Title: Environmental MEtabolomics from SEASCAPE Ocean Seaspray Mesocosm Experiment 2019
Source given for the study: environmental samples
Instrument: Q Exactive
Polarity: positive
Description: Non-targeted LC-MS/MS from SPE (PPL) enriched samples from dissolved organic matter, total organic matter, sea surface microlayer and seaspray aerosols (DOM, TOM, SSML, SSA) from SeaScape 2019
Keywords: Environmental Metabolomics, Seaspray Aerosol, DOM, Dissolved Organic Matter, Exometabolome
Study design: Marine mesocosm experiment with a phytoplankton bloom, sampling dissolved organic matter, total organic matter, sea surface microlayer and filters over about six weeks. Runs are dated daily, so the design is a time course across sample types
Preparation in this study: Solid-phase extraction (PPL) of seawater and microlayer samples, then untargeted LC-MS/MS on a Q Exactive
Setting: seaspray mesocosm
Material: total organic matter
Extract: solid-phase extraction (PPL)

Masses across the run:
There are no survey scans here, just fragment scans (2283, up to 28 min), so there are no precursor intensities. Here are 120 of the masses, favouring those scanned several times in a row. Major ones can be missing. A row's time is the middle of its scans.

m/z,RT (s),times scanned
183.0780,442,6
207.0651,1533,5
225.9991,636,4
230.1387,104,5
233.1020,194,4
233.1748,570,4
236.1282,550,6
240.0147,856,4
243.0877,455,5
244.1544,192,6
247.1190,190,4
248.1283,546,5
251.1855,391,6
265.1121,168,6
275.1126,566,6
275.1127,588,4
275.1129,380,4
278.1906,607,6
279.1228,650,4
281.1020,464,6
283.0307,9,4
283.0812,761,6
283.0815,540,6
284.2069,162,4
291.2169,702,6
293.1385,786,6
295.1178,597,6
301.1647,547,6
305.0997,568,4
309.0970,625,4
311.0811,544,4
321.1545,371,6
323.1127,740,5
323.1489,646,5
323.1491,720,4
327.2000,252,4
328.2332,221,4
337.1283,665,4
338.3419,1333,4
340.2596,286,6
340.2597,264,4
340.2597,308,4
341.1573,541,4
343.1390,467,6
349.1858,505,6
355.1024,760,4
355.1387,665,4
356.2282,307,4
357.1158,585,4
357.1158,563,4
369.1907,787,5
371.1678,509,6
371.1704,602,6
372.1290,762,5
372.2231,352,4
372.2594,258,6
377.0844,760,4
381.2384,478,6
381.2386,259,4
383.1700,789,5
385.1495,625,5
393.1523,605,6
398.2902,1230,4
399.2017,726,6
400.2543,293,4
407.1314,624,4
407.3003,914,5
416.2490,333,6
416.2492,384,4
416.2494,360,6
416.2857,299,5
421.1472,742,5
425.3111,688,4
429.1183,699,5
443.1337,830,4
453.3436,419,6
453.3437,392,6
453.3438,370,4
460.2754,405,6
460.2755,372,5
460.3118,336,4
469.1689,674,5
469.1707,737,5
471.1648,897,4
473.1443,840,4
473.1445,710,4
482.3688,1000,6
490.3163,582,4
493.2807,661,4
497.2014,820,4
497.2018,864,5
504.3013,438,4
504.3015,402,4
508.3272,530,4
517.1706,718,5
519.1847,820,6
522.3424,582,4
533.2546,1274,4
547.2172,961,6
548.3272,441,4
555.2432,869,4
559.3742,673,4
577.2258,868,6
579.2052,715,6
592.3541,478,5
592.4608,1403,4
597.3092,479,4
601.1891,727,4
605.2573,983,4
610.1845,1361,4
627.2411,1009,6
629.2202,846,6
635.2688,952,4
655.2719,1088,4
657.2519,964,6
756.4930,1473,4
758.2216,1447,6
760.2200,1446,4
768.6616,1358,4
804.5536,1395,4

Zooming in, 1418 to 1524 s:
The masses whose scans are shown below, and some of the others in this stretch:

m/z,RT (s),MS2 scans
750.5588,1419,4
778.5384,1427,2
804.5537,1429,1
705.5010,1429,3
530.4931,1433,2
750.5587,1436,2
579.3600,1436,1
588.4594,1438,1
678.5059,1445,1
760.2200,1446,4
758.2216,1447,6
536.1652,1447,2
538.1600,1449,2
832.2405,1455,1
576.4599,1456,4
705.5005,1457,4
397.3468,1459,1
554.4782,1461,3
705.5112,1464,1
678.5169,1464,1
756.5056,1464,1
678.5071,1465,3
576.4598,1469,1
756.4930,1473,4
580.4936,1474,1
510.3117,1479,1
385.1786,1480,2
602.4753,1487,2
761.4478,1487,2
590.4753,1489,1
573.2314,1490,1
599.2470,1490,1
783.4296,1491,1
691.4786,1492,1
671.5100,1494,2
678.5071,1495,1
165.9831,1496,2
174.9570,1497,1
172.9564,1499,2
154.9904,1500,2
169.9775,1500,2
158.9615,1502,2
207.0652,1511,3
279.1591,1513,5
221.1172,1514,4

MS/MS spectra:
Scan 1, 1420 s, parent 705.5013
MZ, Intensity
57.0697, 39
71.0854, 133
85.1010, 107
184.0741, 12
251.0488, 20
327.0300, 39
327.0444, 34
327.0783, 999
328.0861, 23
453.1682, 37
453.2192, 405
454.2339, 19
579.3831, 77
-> Tentative composition C45H70O4P+. (p = 0.67). Class: Organic phosphoric acids and derivatives.
Annotated peaks: 453.2192 C27H34O4P+; 327.0783 C18H16O4P+; 85.1010 C6H13+; 71.0854 C5H11+
Structure candidates for C45H69O4P [M+H]+, most likely first: tris(2-nonylphenyl) phosphate, CCCCCCCCCc1ccccc1OP(=O)(Oc1ccccc1CCCCCCCCC)Oc1ccccc1CCCCCCCCC 0.09; tris[2-(7-methyloctyl)phenyl] phosphate, CC(C)CCCCCCc1ccccc1OP(=O)(Oc1ccccc1CCCCCCC(C)C)Oc1ccccc1CCCCCCC(C)C 0.07; tris(4-nonylphenyl) phosphate, CCCCCCCCCc1ccc(OP(=O)(Oc2ccc(CCCCCCCCC)cc2)Oc2ccc(CCCCCCCCC)cc2)cc1 0.07; CCCCCCC(C)(C)c1ccc(OP(=O)(Oc2ccc(C(C)(C)CCCCCC)cc2)Oc2ccc(C(C)(C)CCCCCC)cc2)cc1 (in silico) 0.04; something else 0.73

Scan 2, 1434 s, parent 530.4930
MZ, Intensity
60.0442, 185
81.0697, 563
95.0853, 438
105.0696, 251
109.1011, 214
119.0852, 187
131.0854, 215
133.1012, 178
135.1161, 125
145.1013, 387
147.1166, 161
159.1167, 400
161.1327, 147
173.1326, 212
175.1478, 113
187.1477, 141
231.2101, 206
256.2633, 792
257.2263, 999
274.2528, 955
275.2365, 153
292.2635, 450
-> Composition C35H64NO2+; not identified further. (p = 0.96).
Annotated peaks: 292.2635 C19H34NO+; 275.2365 C19H31O+; 274.2528 C19H32N+; 257.2263 C19H29+; 256.2633 C16H34NO+; 231.2101 C17H27+; 187.1477 C14H19+; 175.1478 C13H19+; 173.1326 C13H17+; 161.1327 C12H17+; 159.1167 C12H15+; 147.1166 C11H15+; 145.1013 C11H13+; 135.1161 C10H15+; 133.1012 C10H13+; 131.0854 C10H11+; 119.0852 C9H11+; 109.1011 C8H13+; 105.0696 C8H9+; 95.0853 C7H11+; 81.0697 C6H9+; 60.0442 C2H6NO+

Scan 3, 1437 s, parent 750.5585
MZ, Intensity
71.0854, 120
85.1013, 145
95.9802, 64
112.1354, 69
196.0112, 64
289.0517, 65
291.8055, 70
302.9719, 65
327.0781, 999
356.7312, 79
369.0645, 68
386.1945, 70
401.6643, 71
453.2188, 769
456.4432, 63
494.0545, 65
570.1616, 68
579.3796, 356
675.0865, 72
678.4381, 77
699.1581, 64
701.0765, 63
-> By mass alone: 85.1013 C6H13+, 71.0854 C5H11+. Formula: undetermined. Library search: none.

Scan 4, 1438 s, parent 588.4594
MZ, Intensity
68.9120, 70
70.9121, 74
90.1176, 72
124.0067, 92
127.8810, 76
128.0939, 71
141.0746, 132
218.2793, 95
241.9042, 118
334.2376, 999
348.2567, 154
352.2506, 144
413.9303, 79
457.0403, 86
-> Ion C34H63NNaO5+, likely [M+Na]+ of C34H63NO5; structure open. (p = 0.90). Class: Carboxylic acids and derivatives. This scan alone may not settle the call.
Annotated peaks: 334.2376 C20H32NO3+
Structure candidates for C34H63NO5 [M+Na]+, most likely first: CC(C)CCCCCCCC=CCCC(=O)OC(CCCCCCCCCCCC(C)C)CC(=O)NCC(=O)O 0.17; CCCCCC=CCCCCCCCC(=O)OC(CCCCCCCC)CCCCCCCC(=O)NCC(=O)O 0.16; CCCCCC=CCCCCCCCC(=O)OC(CCCCCCCCC)CCCCCCC(=O)NCC(=O)O (in silico) 0.03; something else 0.64

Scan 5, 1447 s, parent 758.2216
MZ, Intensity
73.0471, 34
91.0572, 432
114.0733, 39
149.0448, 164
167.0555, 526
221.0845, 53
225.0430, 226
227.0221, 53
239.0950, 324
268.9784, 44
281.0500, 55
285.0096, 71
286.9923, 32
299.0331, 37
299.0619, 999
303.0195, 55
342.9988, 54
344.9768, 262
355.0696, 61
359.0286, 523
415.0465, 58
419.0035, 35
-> Reads as siloxane background ion. (p = 0.95)

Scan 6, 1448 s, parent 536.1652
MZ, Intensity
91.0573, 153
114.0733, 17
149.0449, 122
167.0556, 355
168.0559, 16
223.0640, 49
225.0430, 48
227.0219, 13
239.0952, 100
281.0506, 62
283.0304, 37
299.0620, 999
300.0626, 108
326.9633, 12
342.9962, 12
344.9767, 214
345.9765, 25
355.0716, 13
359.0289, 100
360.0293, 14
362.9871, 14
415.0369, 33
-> Reads as siloxane background ion. (p = 0.95)

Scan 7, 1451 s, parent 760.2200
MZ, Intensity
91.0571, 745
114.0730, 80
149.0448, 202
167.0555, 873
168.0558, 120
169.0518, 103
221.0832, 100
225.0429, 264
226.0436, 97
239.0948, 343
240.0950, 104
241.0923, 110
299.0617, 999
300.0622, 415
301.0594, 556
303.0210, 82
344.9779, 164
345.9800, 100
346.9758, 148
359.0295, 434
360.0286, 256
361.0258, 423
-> Reads as siloxane background ion. (p = 0.95)

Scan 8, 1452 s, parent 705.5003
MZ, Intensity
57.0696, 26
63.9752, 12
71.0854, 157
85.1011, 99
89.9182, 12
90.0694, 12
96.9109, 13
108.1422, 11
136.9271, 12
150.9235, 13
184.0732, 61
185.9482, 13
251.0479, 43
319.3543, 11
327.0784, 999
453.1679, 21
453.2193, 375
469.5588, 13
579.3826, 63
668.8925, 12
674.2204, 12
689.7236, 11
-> Tentative composition C45H70O4P+. (p = 0.67). Class: Organic phosphoric acids and derivatives.
Annotated peaks: 453.2193 C27H34O4P+; 327.0784 C18H16O4P+; 85.1011 C6H13+; 71.0854 C5H11+
Structure candidates for C45H69O4P [M+H]+, most likely first: tris(2-nonylphenyl) phosphate, CCCCCCCCCc1ccccc1OP(=O)(Oc1ccccc1CCCCCCCCC)Oc1ccccc1CCCCCCCCC 0.09; tris[2-(7-methyloctyl)phenyl] phosphate, CC(C)CCCCCCc1ccccc1OP(=O)(Oc1ccccc1CCCCCCC(C)C)Oc1ccccc1CCCCCCC(C)C 0.07; tris(4-nonylphenyl) phosphate, CCCCCCCCCc1ccc(OP(=O)(Oc2ccc(CCCCCCCCC)cc2)Oc2ccc(CCCCCCCCC)cc2)cc1 0.07; CCCCCCC(C)(C)c1ccc(OP(=O)(Oc2ccc(C(C)(C)CCCCCC)cc2)Oc2ccc(C(C)(C)CCCCCC)cc2)cc1 (in silico) 0.04; something else 0.73

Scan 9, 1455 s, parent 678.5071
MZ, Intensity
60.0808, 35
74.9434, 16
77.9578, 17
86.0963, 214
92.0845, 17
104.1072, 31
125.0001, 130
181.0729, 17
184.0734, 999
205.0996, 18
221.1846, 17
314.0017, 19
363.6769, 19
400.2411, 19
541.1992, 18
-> phosphatidylcholine; PC 28:0; C36H72NO8P; [M+H]+. Only the total of carbons and double bonds is known.
Annotated peaks: 184.0734 C5H15NO4P+; 125.0001 C2H6O4P+; 86.0963 C5H12N+

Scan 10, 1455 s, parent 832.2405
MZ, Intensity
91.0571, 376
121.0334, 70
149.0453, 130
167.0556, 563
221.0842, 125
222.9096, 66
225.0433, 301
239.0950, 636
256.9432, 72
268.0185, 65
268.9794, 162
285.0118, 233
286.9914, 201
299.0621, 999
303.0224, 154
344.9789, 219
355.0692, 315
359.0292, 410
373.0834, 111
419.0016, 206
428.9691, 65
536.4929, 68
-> Reads as siloxane background ion. (p = 0.95)

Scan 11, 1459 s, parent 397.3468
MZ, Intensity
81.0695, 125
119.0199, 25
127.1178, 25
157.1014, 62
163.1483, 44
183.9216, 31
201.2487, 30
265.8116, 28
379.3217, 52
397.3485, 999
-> Tentative composition C28H45O+. (p = 0.80). Class: Steroids and steroid derivatives.
Annotated peaks: 397.3485 precursor; 163.1483 C12H19+; 157.1014 C12H13+; 81.0695 C6H9+
Structure candidates for C28H44O [M+H]+, most likely first: CC(C)CCCC(C)C1CCC2C3CC45C=CC(=O)C4CCC5(C)C3CCC12C 0.28; C#CC(CC)CCC(C)C1CCC2C3CC=C4CC(O)CCC4(C)C3CCC12C 0.07; CC1=C2CCC3C(CCC4C5C(C(C)C)CCC5(C)CCC43C)C2(C)CCC1=O 0.05; something else 0.60

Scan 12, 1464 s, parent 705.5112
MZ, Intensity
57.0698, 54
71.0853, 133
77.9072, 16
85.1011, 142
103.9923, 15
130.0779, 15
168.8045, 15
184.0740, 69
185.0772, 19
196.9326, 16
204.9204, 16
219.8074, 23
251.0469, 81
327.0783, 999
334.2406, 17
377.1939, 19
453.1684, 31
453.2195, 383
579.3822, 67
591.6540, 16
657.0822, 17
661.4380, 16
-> By mass alone: 85.1011 C6H13+, 71.0853 C5H11+, 57.0698 C4H9+. Formula: undetermined. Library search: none.

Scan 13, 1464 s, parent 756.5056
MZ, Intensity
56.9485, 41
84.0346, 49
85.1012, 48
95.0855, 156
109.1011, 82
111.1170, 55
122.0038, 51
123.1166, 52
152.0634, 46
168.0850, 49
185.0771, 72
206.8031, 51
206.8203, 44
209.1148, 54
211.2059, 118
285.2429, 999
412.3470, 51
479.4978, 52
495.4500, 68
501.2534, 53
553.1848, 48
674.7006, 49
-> By mass alone: 123.1166 C9H15+, 111.1170 C8H15+, 109.1011 C8H13+, 95.0855 C7H11+. Formula: undetermined. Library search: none.

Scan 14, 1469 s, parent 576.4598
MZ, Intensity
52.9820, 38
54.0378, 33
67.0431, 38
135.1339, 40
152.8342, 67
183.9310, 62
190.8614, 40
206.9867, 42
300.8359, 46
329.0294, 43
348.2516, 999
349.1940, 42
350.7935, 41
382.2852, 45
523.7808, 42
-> Ion C33H63NNaO5+, likely [M+Na]+ of C33H63NO5; structure open. (p = 0.88). Class: Carboxylic acids and derivatives. This scan alone may not settle the call.
Annotated peaks: 348.2516 C19H35NNaO3+
Structure candidates for C33H63NO5 [M+Na]+, most likely first: Topostin B-553, CCCCCCCCCCCCCC(CC(=O)NCC(=O)O)OC(=O)CCCCCCCCCCCC(C)C 0.24; NAGly 15:0/16:0, CCCCCCCCCCCCCCC(=O)OC(CCCCCCCC)CCCCCCC(=O)NCC(=O)O 0.21; CC(C)CCCCCCCCCCCC(=O)OC(CCCCCCCCCCC(C)C)CC(=O)NCC(=O)O 0.06; CC(C)CCCCCCCCCCCC(CC(=O)NCC(=O)O)OC(=O)CCCCCCCCCCC(C)C 0.04; something else 0.45

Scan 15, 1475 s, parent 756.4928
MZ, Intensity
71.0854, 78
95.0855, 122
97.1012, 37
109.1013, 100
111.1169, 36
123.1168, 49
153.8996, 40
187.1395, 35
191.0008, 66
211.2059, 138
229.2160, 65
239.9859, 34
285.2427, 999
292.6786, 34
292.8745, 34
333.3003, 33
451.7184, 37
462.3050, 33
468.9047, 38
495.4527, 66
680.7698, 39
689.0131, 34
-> Probably SQDG 28:0, C37H70O12S, as [M+NH4]+. (p = 0.72).
Annotated peaks: 285.2427 C17H33O3+; 229.2160 C14H29O2+; 211.2059 C14H27O+; 191.0008 C6H7O5S+; 123.1168 C9H15+; 109.1013 C8H13+; 95.0855 C7H11+; 71.0854 C5H11+

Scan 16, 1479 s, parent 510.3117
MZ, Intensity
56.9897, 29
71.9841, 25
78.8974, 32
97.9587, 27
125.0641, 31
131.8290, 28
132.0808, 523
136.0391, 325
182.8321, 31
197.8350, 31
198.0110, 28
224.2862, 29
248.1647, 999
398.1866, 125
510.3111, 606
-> [M+H]+ of C33H39N3O2, probably Cyasorb, CCCCCCCCOc1ccc(-c2nc(-c3ccc(C)cc3C)nc(-c3ccc(C)cc3C)n2)c(O)c1. (p = 0.82). Class: Phenol ethers.
Annotated peaks: 510.3111 precursor; 398.1866 C25H24N3O2+; 248.1647 C15H22NO2+; 136.0391 C7H6NO2+; 132.0808 C9H10N+
Structure candidates for C33H39N3O2 [M+H]+, most likely first: Cyasorb, CCCCCCCCOc1ccc(-c2nc(-c3ccc(C)cc3C)nc(-c3ccc(C)cc3C)n2)c(O)c1 0.82; CCCCC(CC)COc1ccc(-c2nc(-c3ccc(C)cc3C)nc(-c3ccc(C)cc3C)n2)c(O)c1 0.03; something else 0.15

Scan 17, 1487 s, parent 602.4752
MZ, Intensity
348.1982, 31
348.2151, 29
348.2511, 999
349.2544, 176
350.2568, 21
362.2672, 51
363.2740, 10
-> Ion C35H65NNaO5+, likely [M+Na]+ of C35H65NO5; structure open. (p = 0.99). Class: Carboxylic acids and derivatives.
Annotated peaks: 362.2672 C20H37NNaO3+; 348.2511 C19H35NNaO3+
Structure candidates for C35H65NO5 [M+Na]+, most likely first: 2-[9-[(Z)-hexadec-9-enoyl]oxyheptadecanoylamino]acetic acid, CCCCCCC=CCCCCCCCC(=O)OC(CCCCCCCC)CCCCCCCC(=O)NCC(=O)O 0.18; COC(=O)CNC(=O)CC(CCCCCCCCCCCC(C)C)OC(=O)CCC=CCCCCCCCC(C)C 0.07; CC(C)CCCCCCCCC=CCCC(=O)OC(CCCCCCCCCCCC(C)C)CC(=O)NCC(=O)O (in silico) 0.04; something else 0.71

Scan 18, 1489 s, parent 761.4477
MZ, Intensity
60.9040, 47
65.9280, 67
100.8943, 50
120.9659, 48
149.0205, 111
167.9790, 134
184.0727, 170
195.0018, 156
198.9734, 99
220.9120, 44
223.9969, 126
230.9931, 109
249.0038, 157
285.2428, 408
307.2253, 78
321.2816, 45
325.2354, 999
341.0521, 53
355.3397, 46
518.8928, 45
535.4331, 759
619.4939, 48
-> Ion C37H70NaO12S+, likely [M+Na]+ of C37H70O12S; structure open. (p = 0.73). Class: Glycerolipids.
Annotated peaks: 535.4331 C31H60NaO5+; 355.3397 C23H47S+; 341.0521 C9H18NaO10S+; 325.2354 C17H34NaO4+; 307.2253 C17H32NaO3+; 285.2428 C17H33O3+; 149.0205 C6H6NaO3+

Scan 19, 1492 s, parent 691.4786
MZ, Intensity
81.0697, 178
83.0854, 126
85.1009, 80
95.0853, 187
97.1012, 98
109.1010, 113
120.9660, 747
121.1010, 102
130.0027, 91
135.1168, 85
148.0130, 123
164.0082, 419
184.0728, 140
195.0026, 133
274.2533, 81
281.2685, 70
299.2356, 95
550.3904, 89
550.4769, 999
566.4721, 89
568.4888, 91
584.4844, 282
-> By mass alone: 135.1168 C10H15+, 121.1010 C9H13+, 109.1010 C8H13+, 97.1012 C7H13+, 95.0853 C7H11+, 85.1009 C6H13+, 83.0854 C6H11+, 81.0697 C6H9+. Formula: undetermined. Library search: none.

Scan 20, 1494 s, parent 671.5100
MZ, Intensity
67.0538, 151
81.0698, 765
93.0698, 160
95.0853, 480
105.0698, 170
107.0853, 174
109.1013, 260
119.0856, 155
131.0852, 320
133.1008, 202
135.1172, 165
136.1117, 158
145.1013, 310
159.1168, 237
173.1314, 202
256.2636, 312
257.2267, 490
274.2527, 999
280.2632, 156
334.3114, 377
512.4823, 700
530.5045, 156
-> By mass alone: 159.1168 C12H15+, 145.1013 C11H13+, 136.1117 C9H14N+, 135.1172 C10H15+, 133.1008 C10H13+, 131.0852 C10H11+, 119.0856 C9H11+, 109.1013 C8H13+, 107.0853 C8H11+, 105.0698 C8H9+, 95.0853 C7H11+, 93.0698 C7H9+, 81.0698 C6H9+, 67.0538 C5H7+. Tentative formulas, best first: C39H67N4O5+ 0.10. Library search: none.

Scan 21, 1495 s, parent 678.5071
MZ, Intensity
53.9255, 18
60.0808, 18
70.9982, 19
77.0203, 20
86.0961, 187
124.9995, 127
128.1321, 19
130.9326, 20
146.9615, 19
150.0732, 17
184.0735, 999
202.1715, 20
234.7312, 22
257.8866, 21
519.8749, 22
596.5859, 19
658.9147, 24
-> [M+H]+ of PC 28:0, C36H72NO8P (rule-based lipid annotation).
Annotated peaks: 184.0735 C5H15NO4P+; 124.9995 C2H6O4P+; 86.0961 C5H12N+

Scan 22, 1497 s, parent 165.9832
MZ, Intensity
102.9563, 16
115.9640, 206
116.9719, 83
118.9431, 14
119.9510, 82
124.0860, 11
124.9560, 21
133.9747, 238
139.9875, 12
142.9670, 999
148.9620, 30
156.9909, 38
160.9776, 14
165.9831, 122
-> Reads as inorganic or metal-containing ion. (p = 0.80)

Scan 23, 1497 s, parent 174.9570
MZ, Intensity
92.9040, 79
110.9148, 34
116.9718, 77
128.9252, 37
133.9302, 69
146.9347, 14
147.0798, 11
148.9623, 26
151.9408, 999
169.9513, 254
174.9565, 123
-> Reads as inorganic or metal-containing ion. (p = 0.80)

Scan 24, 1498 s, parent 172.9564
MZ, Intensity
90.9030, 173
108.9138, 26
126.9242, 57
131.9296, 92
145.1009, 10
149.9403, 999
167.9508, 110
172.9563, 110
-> Reads as inorganic or metal-containing ion. (p = 0.80)

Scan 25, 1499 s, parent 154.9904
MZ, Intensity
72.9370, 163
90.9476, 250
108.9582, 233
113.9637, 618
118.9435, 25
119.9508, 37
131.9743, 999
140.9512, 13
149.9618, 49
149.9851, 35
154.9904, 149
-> Reads as inorganic or metal-containing ion. (p = 0.80)

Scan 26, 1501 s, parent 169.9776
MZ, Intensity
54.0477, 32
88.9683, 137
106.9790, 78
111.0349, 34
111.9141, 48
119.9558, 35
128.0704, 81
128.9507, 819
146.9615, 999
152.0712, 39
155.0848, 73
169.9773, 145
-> Reads as inorganic or metal-containing ion. (p = 0.80)

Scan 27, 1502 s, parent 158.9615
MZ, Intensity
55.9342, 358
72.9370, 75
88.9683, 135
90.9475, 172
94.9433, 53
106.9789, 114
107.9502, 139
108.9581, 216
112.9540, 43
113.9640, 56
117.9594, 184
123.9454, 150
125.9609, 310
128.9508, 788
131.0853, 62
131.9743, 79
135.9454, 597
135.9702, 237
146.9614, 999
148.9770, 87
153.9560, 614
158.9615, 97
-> Reads as salt cluster ion. (p = 0.80)

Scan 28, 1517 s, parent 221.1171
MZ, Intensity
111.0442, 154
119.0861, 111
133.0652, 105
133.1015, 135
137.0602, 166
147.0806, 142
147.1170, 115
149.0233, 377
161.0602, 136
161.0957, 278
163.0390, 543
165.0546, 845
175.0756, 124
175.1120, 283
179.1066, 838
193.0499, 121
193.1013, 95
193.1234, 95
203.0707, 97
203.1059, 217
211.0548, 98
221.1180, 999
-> Composition C13H17O3+; not identified further. This scan alone may not settle the call. (p = 0.98).
Annotated peaks: 221.1180 precursor; 203.1059 C13H15O2+ (H2O lost); 179.1066 C11H15O2+ (C2H2O lost); 175.1120 C12H15O+ (CH2O2 lost); 175.0756 C11H11O2+ (C2H6O lost); 165.0546 C9H9O3+ (C4H8 lost); 163.0390 C9H7O3+ (C4H10 lost); 161.0957 C11H13O+ (C2H4O2 lost); 161.0602 C10H9O2+ (C3H8O lost); 149.0233 C8H5O3+ (C5H12 lost); 147.1170 C11H15+ (C2H2O3 lost); 147.0806 C10H11O+ (C3H6O2 lost); 137.0602 C8H9O2+ (C5H8O lost); 133.1015 C10H13+ (C3H4O3 lost); 133.0652 C9H9O+ (C4H8O2 lost); 119.0861 C9H11+; 111.0442 C6H7O2+

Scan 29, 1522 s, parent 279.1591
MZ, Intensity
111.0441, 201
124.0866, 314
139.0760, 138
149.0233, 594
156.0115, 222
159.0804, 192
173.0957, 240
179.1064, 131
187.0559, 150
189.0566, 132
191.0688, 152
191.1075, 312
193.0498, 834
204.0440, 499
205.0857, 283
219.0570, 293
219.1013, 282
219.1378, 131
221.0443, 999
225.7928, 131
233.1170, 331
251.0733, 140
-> Tentative composition C16H23O4+. (p = 0.63).
Annotated peaks: 233.1170 C14H17O3+ (C2H6O lost); 219.1378 C14H19O2+ (C2H4O2 lost); 219.1013 C13H15O3+ (C3H8O lost); 205.0857 C12H13O3+ (C4H10O lost); 193.0498 C10H9O4+ (C6H14 lost); 191.1075 C12H15O2+ (C4H8O2 lost); 179.1064 C11H15O2+; 173.0957 C12H13O+; 159.0804 C11H11O+; 149.0233 C8H5O3+; 139.0760 C8H11O2+; 111.0441 C6H7O2+

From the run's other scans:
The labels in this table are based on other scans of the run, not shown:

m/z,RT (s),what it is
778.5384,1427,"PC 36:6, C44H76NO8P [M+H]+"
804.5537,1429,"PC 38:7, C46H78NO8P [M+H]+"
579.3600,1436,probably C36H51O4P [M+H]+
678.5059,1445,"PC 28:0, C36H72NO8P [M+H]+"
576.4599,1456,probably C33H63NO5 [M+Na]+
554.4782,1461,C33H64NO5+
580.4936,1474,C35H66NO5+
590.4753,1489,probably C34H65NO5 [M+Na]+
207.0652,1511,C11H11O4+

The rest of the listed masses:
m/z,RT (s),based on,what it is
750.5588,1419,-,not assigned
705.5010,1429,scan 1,tentatively C45H70O4P+
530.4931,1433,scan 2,C35H64NO2+
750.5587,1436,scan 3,not assigned
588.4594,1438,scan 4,probably C34H63NO5 [M+Na]+
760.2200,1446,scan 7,probably a siloxane background ion
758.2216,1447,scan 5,probably a siloxane background ion
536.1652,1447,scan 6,probably a siloxane background ion
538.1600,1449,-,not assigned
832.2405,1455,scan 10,probably a siloxane background ion
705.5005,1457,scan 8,tentatively C45H70O4P+
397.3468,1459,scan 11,tentatively C28H45O+
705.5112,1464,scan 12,not assigned
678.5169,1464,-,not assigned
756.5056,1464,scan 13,not assigned
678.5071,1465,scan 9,"PC 28:0, C36H72NO8P [M+H]+"
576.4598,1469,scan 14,probably C33H63NO5 [M+Na]+
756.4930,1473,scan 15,"likely SQDG 28:0, C37H70O12S [M+NH4]+"
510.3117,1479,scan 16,"likely Cyasorb, C33H39N3O2 [M+H]+, usually a lab contaminant"
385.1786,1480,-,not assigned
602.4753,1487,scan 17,probably C35H65NO5 [M+Na]+
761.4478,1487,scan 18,probably C37H70O12S [M+Na]+
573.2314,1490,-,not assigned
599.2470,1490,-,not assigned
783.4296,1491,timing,probably [M+2Na-H]+ of the molecule that gives 761.4478 (C37H70O12S)
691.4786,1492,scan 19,not assigned
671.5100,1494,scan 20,not assigned
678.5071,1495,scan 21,"PC 28:0, C36H72NO8P [M+H]+"
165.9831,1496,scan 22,probably an inorganic or metal-containing ion
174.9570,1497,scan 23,probably an inorganic or metal-containing ion
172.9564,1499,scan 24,probably an inorganic or metal-containing ion
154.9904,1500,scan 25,probably an inorganic or metal-containing ion
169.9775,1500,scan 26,probably an inorganic or metal-containing ion
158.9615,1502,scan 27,probably a salt cluster ion
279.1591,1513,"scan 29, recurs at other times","tentatively C16H23O4+ (perhaps background, or a peak's tail)"
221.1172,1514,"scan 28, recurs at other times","probably C13H17O3+ (perhaps background, or a peak's tail)"

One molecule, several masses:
- At 1487 s, 2 masses probably come from one molecule, C37H70O12S: 761.4478 [M+Na]+ and 783.4296 [M+2Na-H]+.